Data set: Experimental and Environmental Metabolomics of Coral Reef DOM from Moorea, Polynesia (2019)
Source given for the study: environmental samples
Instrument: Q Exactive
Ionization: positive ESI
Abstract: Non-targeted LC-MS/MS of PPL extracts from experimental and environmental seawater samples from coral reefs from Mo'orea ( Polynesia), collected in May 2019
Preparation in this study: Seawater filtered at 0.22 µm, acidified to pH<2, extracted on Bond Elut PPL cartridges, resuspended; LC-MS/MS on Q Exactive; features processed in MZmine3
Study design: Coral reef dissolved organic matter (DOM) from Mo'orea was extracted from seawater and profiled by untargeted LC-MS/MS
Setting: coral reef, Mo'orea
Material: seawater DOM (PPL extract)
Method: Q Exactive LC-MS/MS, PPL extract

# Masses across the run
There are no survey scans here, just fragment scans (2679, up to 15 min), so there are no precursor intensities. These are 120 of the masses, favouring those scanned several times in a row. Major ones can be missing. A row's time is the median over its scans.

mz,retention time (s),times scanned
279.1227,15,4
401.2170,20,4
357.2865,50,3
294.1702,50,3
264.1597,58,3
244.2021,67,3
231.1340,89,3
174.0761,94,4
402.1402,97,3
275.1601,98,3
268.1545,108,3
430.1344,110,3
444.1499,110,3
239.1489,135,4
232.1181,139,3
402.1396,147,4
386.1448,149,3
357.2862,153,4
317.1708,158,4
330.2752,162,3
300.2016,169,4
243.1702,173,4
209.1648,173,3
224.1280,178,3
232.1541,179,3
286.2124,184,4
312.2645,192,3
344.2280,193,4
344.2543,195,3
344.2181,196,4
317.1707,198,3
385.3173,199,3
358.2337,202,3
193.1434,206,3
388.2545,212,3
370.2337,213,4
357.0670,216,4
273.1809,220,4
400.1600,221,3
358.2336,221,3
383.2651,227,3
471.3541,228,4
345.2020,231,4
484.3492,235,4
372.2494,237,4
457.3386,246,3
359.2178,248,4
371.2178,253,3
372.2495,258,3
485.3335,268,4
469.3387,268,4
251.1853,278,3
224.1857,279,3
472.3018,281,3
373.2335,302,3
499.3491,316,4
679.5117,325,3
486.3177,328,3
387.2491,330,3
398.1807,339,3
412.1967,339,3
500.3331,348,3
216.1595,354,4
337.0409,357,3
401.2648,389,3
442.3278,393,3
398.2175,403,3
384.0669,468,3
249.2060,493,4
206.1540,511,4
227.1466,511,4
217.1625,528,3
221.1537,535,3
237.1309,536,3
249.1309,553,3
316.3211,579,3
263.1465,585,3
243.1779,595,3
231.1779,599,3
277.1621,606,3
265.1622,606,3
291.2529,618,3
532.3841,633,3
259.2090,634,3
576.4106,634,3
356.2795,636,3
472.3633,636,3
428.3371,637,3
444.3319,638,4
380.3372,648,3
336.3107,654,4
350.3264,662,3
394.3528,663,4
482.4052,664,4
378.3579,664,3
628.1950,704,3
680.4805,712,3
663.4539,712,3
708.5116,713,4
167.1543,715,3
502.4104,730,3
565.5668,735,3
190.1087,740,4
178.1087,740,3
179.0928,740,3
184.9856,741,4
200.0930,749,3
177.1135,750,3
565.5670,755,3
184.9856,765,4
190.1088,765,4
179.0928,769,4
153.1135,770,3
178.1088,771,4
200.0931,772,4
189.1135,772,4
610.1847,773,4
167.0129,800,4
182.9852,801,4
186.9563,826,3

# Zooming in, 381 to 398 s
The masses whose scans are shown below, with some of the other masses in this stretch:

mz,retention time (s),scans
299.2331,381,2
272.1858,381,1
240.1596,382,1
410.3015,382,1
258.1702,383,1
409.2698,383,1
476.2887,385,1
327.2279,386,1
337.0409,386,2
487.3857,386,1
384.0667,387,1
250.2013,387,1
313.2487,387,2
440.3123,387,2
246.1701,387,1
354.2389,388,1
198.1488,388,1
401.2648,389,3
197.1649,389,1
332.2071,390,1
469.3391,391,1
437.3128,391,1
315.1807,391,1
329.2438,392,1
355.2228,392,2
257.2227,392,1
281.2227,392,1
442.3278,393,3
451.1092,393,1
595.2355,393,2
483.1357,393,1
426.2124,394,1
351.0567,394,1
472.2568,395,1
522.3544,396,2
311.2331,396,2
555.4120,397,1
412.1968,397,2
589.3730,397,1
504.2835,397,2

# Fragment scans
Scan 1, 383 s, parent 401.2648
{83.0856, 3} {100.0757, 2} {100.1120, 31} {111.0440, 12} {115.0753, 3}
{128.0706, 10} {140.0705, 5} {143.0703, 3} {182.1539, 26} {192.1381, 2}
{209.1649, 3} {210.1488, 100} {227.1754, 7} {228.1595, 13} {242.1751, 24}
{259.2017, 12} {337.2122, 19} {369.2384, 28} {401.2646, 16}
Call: Likely formula C20H36N2O6 ([M+H]+, ion C20H37N2O6+). Estimated probability 1.00. Likely class: Fatty Acyls.
Peak formulas, by exact mass:
  401.2646: C20H37N2O6+ (precursor)
  369.2384: C19H33N2O5+
  337.2122: C18H29N2O4+
  259.2017: C13H27N2O3+
  242.1751: C13H24NO3+
  228.1595: C12H22NO3+
  227.1754: C12H23N2O2+
  210.1488: C12H20NO2+
  182.1539: C11H20NO+
  140.0705: C7H10NO2+
  128.0706: C6H10NO2+
  111.0440: C6H7O2+
  100.1120: C6H14N+
Possible structures for C20H36N2O6 [M+H]+ (probability):
  COC(=O)CCCCC(=O)NCCCCCCNC(=O)CCCCC(=O)OC 24%
  O=C(O)CCCCCC(=O)NCCCCCCNC(=O)CCCCCC(=O)O 3%
  not listed 73%

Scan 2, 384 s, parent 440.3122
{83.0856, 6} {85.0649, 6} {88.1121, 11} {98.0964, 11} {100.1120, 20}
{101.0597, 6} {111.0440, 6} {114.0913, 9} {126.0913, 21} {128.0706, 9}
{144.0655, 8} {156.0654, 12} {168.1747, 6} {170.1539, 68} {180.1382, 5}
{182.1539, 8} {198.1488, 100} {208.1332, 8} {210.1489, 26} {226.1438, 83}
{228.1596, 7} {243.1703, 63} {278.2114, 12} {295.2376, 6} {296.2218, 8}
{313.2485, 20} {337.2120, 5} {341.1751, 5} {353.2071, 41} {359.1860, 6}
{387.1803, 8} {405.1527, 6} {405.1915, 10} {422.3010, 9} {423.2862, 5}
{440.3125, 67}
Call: Ion formula probably C23H42N3O5+. Estimated probability 0.56.
Peak formulas, by exact mass:
  440.3125: C23H42N3O5+ (precursor)
  423.2862: C23H39N2O5+
  422.3010: C23H40N3O4+
  353.2071: C18H29N2O5+
  337.2120: C18H29N2O4+
  313.2485: C17H33N2O3+
  296.2218: C17H30NO3+
  295.2376: C17H31N2O2+
  278.2114: C17H28NO2+
  243.1703: C12H23N2O3+
  228.1596: C12H22NO3+
  226.1438: C12H20NO3+
  210.1489: C12H20NO2+
  208.1332: C12H18NO2+
  198.1488: C11H20NO2+
  182.1539: C11H20NO+
  180.1382: C11H18NO+
  170.1539: C10H20NO+
  168.1747: C11H22N+
  156.0654: C7H10NO3+
  144.0655: C6H10NO3+
  128.0706: C6H10NO2+
  126.0913: C7H12NO+
  114.0913: C6H12NO+
  111.0440: C6H7O2+
  101.0597: C5H9O2+
  100.1120: C6H14N+
  98.0964: C6H12N+
  88.1121: C5H14N+
  85.0649: C5H9O+
  83.0856: C6H11+

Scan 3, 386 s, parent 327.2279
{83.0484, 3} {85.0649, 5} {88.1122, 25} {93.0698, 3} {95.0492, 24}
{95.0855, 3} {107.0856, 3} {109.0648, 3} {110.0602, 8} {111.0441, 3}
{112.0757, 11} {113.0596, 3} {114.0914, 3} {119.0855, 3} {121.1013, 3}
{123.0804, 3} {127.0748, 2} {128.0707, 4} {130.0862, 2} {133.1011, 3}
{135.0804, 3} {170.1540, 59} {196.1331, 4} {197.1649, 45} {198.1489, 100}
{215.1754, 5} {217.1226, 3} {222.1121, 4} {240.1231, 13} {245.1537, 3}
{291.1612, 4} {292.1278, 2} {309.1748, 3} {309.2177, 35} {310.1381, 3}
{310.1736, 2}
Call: Ion formula C17H31N2O4+; adduct and structure open. Estimated probability 0.99.
Peak formulas, by exact mass:
  309.2177: C17H29N2O3+
  240.1231: C12H18NO4+
  215.1754: C11H23N2O2+
  198.1489: C11H20NO2+
  197.1649: C11H21N2O+
  170.1540: C10H20NO+
  128.0707: C6H10NO2+
  112.0757: C6H10NO+
  110.0602: C6H8NO+
  95.0492: C6H7O+
  88.1122: C5H14N+
  85.0649: C5H9O+

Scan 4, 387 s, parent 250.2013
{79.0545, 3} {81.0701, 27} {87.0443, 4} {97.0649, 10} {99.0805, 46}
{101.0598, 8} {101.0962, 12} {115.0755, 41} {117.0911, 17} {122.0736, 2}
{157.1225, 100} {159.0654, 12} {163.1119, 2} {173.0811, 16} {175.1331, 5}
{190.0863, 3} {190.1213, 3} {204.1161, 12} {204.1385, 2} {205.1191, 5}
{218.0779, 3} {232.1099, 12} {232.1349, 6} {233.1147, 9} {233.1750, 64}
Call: Likely formula C12H24O4 ([M+NH4]+, ion C12H28NO4+). Estimated probability 0.96.
Peak formulas, by exact mass:
  233.1750: C12H25O4+
  175.1331: C9H19O3+
  157.1225: C9H17O2+
  117.0911: C6H13O2+
  115.0755: C6H11O2+
  101.0962: C6H13O+
  101.0598: C5H9O2+
  99.0805: C6H11O+
  97.0649: C6H9O+
  87.0443: C4H7O2+
  81.0701: C6H9+

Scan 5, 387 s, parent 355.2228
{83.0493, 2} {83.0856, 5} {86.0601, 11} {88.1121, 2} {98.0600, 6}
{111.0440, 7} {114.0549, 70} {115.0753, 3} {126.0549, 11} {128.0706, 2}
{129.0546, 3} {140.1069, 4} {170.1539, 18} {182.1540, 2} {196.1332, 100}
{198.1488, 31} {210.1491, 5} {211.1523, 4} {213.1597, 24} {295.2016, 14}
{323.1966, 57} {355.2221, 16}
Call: Likely formula C18H30N2O5 ([M+H]+, ion C18H31N2O5+). Estimated probability 0.77.
Peak formulas, by exact mass:
  355.2221: C18H31N2O5+ (precursor)
  323.1966: C17H27N2O4+
  295.2016: C16H27N2O3+
  213.1597: C11H21N2O2+
  210.1491: C12H20NO2+
  198.1488: C11H20NO2+
  196.1332: C11H18NO2+
  170.1539: C10H20NO+
  140.1069: C8H14NO+
  126.0549: C6H8NO2+
  114.0549: C5H8NO2+
  111.0440: C6H7O2+
  98.0600: C5H8NO+
  86.0601: C4H8NO+
  83.0856: C6H11+

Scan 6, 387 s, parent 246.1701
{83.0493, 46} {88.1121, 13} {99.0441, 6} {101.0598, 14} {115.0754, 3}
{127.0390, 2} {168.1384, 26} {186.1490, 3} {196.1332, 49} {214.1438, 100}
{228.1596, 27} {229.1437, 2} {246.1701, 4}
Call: Ion formula C12H24NO4+; adduct and structure open. Estimated probability 1.00.
Peak formulas, by exact mass:
  246.1701: C12H24NO4+ (precursor)
  228.1596: C12H22NO3+
  214.1438: C11H20NO3+
  196.1332: C11H18NO2+
  168.1384: C10H18NO+
  101.0598: C5H9O2+
  99.0441: C5H7O2+
  88.1121: C5H14N+
  83.0493: C5H7O+

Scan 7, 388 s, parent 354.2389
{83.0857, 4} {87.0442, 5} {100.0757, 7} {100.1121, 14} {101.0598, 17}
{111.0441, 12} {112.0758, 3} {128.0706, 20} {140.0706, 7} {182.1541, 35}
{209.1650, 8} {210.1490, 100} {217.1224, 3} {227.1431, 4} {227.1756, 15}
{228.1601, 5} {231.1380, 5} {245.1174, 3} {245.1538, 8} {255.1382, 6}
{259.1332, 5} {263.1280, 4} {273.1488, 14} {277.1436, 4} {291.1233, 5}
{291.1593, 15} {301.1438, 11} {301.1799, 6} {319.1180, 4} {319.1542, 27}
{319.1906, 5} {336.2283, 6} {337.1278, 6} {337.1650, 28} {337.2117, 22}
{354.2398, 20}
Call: Ion formula C18H32N3O4+; adduct and structure open. Estimated probability 0.99.
Peak formulas, by exact mass:
  354.2398: C18H32N3O4+ (precursor)
  337.2117: C18H29N2O4+
  336.2283: C18H30N3O3+
  245.1538: C16H21O2+
  231.1380: C15H19O2+
  228.1601: C12H22NO3+
  227.1756: C12H23N2O2+
  210.1490: C12H20NO2+
  209.1650: C12H21N2O+
  182.1541: C11H20NO+
  140.0706: C7H10NO2+
  128.0706: C6H10NO2+
  111.0441: C6H7O2+
  101.0598: C5H9O2+
  100.1121: C6H14N+
  100.0757: C5H10NO+
  87.0442: C4H7O2+

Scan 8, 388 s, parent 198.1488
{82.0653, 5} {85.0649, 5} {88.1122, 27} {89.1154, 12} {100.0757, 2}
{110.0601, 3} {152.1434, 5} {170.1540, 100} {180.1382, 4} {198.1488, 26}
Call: Ion formula C11H20NO2+; adduct and structure open. May be an in-source fragment. Estimated probability 1.00.
Peak formulas, by exact mass:
  198.1488: C11H20NO2+ (precursor)
  170.1540: C10H20NO+
  152.1434: C10H18N+
  88.1122: C5H14N+
  85.0649: C5H9O+
  82.0653: C5H8N+

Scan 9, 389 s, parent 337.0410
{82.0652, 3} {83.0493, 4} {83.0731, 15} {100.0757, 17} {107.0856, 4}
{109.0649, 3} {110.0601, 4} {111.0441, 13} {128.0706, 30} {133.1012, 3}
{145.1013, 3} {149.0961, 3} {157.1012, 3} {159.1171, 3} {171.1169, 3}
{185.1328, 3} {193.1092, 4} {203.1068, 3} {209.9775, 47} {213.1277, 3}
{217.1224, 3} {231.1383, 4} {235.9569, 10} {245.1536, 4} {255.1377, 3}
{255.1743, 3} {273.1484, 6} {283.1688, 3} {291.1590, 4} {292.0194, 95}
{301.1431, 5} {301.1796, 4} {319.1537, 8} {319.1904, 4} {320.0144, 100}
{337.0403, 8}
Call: Losses from the precursor: NH3 to 320.0144, CH3NO to 292.0194. Formula candidates: C15H14ClN2O3S+, score 0.61; C8H15N2NaO9P+, score 0.35. The first would be C15H13ClN2O3S as [M+H]+. Under C15H14ClN2O3S+: peaks explained: 320.0144 C15H11ClNO3S+, 292.0194 C14H11ClNO2S+, 209.9775 C9H5ClNOS+, 128.0706 C6H10NO2+, 111.0441 C6H7O2+, 107.0856 C8H11+, 100.0757 C5H10NO+.

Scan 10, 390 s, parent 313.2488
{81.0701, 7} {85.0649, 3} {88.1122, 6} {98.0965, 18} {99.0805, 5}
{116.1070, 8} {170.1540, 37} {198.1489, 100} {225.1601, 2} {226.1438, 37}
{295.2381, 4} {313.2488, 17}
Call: Likely formula C17H32N2O3 ([M+H]+, ion C17H33N2O3+). Estimated probability 0.86.
Peak formulas, by exact mass:
  313.2488: C17H33N2O3+ (precursor)
  226.1438: C12H20NO3+
  198.1489: C11H20NO2+
  170.1540: C10H20NO+
  116.1070: C6H14NO+
  99.0805: C6H11O+
  98.0965: C6H12N+
  88.1122: C5H14N+
  81.0701: C6H9+
Possible structures for C17H32N2O3 [M+H]+ (probability):
  CCCCCNC(=O)CCCCC(=O)NCCCCCC=O (in silico) 11%
  not listed 89%

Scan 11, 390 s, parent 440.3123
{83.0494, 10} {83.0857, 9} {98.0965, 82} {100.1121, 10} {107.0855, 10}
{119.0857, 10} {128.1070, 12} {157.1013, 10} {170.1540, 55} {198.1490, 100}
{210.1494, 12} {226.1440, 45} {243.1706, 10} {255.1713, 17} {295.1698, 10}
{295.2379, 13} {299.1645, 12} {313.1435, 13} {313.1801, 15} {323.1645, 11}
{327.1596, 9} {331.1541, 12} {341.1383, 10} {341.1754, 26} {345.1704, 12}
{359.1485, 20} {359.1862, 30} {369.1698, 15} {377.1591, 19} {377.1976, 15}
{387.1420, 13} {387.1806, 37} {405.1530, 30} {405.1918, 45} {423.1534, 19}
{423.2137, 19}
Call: Fragments with one fitting formula: 170.1540 C10H20NO+, 157.1013 C12H13+, 128.1070 C7H14NO+, 119.0857 C9H11+, 107.0855 C8H11+, 100.1121 C6H14N+, 98.0965 C6H12N+, 83.0857 C6H11+, 83.0494 C5H7O+.

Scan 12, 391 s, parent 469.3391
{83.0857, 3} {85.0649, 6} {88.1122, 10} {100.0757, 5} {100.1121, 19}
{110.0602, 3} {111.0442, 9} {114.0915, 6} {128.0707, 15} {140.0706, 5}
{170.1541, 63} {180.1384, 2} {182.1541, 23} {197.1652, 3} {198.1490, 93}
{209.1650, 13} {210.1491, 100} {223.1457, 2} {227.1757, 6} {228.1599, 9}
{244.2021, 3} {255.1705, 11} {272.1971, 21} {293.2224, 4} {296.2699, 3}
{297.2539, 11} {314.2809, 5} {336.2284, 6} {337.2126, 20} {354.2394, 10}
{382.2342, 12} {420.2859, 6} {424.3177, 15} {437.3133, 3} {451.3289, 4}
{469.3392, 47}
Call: Likely formula C24H44N4O5 ([M+H]+, ion C24H45N4O5+). Estimated probability 0.93.
Peak formulas, by exact mass:
  469.3392: C24H45N4O5+ (precursor)
  451.3289: C24H43N4O4+
  424.3177: C23H42N3O4+
  420.2859: C23H38N3O4+
  382.2342: C19H32N3O5+
  354.2394: C18H32N3O4+
  337.2126: C18H29N2O4+
  336.2284: C18H30N3O3+
  314.2809: C17H36N3O2+
  297.2539: C17H33N2O2+
  293.2224: C17H29N2O2+
  272.1971: C13H26N3O3+
  255.1705: C13H23N2O3+
  228.1599: C12H22NO3+
  227.1757: C12H23N2O2+
  210.1491: C12H20NO2+
  209.1650: C12H21N2O+
  198.1490: C11H20NO2+
  182.1541: C11H20NO+
  170.1541: C10H20NO+
  140.0706: C7H10NO2+
  128.0707: C6H10NO2+
  114.0915: C6H12NO+
  111.0442: C6H7O2+
  100.1121: C6H14N+
  100.0757: C5H10NO+
  88.1122: C5H14N+
  85.0649: C5H9O+

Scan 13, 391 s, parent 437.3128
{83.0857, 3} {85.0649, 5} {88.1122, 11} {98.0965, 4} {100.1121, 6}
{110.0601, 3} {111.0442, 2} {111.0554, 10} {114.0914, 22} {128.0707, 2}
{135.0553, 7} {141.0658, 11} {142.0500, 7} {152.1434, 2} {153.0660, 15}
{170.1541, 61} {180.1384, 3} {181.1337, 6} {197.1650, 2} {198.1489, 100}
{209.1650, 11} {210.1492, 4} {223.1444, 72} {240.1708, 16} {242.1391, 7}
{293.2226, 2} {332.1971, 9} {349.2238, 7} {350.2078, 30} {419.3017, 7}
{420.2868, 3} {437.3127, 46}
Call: Likely formula C23H40N4O4 ([M+H]+, ion C23H41N4O4+). Estimated probability 0.94.
Peak formulas, by exact mass:
  437.3127: C23H41N4O4+ (precursor)
  419.3017: C23H39N4O3+
  350.2078: C18H28N3O4+
  349.2238: C18H29N4O3+
  242.1391: C12H20NO4+
  240.1708: C12H22N3O2+
  223.1444: C12H19N2O2+
  209.1650: C12H21N2O+
  198.1489: C11H20NO2+
  181.1337: C10H17N2O+
  170.1541: C10H20NO+
  153.0660: C7H9N2O2+
  142.0500: C6H8NO3+
  141.0658: C6H9N2O2+
  135.0553: C7H7N2O+
  114.0914: C6H12NO+
  111.0554: C5H7N2O+
  100.1121: C6H14N+
  88.1122: C5H14N+
  85.0649: C5H9O+

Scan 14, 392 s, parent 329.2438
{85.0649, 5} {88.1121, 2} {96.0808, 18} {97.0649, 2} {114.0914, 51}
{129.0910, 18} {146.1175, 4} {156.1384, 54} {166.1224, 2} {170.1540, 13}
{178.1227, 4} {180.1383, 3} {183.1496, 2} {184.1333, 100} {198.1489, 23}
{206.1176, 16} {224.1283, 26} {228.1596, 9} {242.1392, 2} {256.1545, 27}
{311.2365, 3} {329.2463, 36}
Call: Likely formula C17H32N2O4 ([M+H]+, ion C17H33N2O4+). Estimated probability 0.98. Likely class: Fatty Acyls.
Peak formulas, by exact mass:
  329.2463: C17H33N2O4+ (precursor)
  256.1545: C13H22NO4+
  228.1596: C12H22NO3+
  198.1489: C11H20NO2+
  184.1333: C10H18NO2+
  178.1227: C11H16NO+
  170.1540: C10H20NO+
  156.1384: C9H18NO+
  146.1175: C7H16NO2+
  129.0910: C7H13O2+
  114.0914: C6H12NO+
  96.0808: C6H10N+
  85.0649: C5H9O+
Possible structures for C17H32N2O4 [M+H]+ (probability):
  CCCCNC(=O)CCCCC(=O)NCCCCCC(=O)OC (in silico) 13%
  not listed 87%

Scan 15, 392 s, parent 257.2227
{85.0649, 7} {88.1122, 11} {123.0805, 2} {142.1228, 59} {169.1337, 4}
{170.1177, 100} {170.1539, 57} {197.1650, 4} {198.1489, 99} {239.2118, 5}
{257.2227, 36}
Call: Ion formula C14H29N2O2+; adduct and structure open. Estimated probability 0.99.
Peak formulas, by exact mass:
  257.2227: C14H29N2O2+ (precursor)
  239.2118: C14H27N2O+
  198.1489: C11H20NO2+
  170.1539: C10H20NO+
  170.1177: C9H16NO2+
  169.1337: C9H17N2O+
  142.1228: C8H16NO+
  88.1122: C5H14N+
  85.0649: C5H9O+

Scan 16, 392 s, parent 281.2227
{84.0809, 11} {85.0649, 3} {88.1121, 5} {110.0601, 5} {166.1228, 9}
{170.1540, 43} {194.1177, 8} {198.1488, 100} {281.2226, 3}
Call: Ion formula C16H29N2O2+; adduct and structure open. Estimated probability 0.99.
Peak formulas, by exact mass:
  281.2226: C16H29N2O2+ (precursor)
  198.1488: C11H20NO2+
  194.1177: C11H16NO2+
  170.1540: C10H20NO+
  166.1228: C10H16NO+
  110.0601: C6H8NO+
  88.1121: C5H14N+
  84.0809: C5H10N+

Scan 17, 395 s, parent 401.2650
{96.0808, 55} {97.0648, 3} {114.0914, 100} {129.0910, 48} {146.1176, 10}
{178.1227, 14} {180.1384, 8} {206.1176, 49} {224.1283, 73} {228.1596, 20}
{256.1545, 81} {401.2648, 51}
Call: Tentatively COC(=O)CCCCCNC(=O)CCCCC(=O)NCCCCCC(=O)OC (C20H36N2O6, [M+H]+). Estimated probability 0.63. Likely class: Fatty Acyls.
Peak formulas, by exact mass:
  401.2648: C20H37N2O6+ (precursor)
  256.1545: C13H22NO4+
  228.1596: C12H22NO3+
  224.1283: C12H18NO3+
  206.1176: C12H16NO2+
  180.1384: C11H18NO+
  178.1227: C11H16NO+
  146.1176: C7H16NO2+
  129.0910: C7H13O2+
  114.0914: C6H12NO+
  96.0808: C6H10N+
Possible structures for C20H36N2O6 [M+H]+ (probability):
  COC(=O)CCCCCNC(=O)CCCCC(=O)NCCCCCC(=O)OC 63%
  not listed 37%

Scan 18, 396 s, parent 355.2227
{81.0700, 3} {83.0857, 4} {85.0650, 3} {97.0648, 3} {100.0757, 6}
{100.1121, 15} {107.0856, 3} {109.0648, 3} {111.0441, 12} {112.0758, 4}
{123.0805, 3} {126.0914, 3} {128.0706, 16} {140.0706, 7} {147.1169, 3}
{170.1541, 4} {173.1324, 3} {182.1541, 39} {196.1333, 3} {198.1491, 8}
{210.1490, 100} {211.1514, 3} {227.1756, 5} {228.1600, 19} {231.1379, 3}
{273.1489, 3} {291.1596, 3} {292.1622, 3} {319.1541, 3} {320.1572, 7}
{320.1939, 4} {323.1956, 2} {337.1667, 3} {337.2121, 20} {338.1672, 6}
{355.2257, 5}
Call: Ion formula C18H31N2O5+; adduct and structure open. Estimated probability 0.99.
Peak formulas, by exact mass:
  355.2257: C18H31N2O5+ (precursor)
  337.2121: C18H29N2O4+
  228.1600: C12H22NO3+
  227.1756: C12H23N2O2+
  210.1490: C12H20NO2+
  198.1491: C11H20NO2+
  182.1541: C11H20NO+
  170.1541: C10H20NO+
  140.0706: C7H10NO2+
  128.0706: C6H10NO2+
  111.0441: C6H7O2+
  100.1121: C6H14N+
  100.0757: C5H10NO+
  83.0857: C6H11+

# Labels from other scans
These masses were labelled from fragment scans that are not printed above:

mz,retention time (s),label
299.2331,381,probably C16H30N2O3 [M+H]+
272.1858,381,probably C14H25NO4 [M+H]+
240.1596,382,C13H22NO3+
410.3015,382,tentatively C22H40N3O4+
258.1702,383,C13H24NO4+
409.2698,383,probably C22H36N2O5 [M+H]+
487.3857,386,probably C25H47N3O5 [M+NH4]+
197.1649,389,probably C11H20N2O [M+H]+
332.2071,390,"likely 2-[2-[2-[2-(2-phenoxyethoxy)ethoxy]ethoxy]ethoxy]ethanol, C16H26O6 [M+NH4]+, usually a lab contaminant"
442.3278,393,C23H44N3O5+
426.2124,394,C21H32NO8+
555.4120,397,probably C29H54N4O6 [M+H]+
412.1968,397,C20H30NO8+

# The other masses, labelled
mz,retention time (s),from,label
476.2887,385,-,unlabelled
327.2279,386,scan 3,C17H31N2O4+
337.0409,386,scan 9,unlabelled
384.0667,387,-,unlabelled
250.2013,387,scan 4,probably C12H24O4 [M+NH4]+
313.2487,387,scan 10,probably C17H32N2O3 [M+H]+
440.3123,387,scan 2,tentatively C23H42N3O5+
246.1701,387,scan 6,C12H24NO4+
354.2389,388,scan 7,C18H32N3O4+
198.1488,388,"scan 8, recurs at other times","C11H20NO2+ (perhaps background, or a peak's tail)"
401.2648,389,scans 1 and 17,"tentatively COC(=O)CCCCCNC(=O)CCCCC(=O)NCCCCCC(=O)OC, C20H36N2O6 [M+H]+, usually a lab contaminant"
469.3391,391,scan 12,probably C24H44N4O5 [M+H]+
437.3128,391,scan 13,probably C23H40N4O4 [M+H]+
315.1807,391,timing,"probably [M+H]+ of the molecule that gives 332.2071 (C16H26O6), usually a lab contaminant"
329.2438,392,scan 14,probably C17H32N2O4 [M+H]+
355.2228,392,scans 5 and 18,probably C18H30N2O5 [M+H]+
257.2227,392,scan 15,C14H29N2O2+
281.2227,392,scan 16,C16H29N2O2+
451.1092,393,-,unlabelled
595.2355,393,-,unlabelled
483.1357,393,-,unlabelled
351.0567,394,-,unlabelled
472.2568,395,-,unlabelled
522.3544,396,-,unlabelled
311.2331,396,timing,probably [M+H-H2O]+ of the molecule that gives 329.2438 (C17H32N2O4)
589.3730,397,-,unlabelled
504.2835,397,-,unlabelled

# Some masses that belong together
- At 390 s, 2 masses probably come from one molecule, likely 2-[2-[2-[2-(2-phenoxyethoxy)ethoxy]ethoxy]ethoxy]ethanol (C16H26O6), usually a lab contaminant: 332.2071 [M+NH4]+ and 315.1807 [M+H]+.
- At 392 s, 2 masses probably come from one molecule, C17H32N2O4: 329.2438 [M+H]+ and 311.2331 [M+H-H2O]+.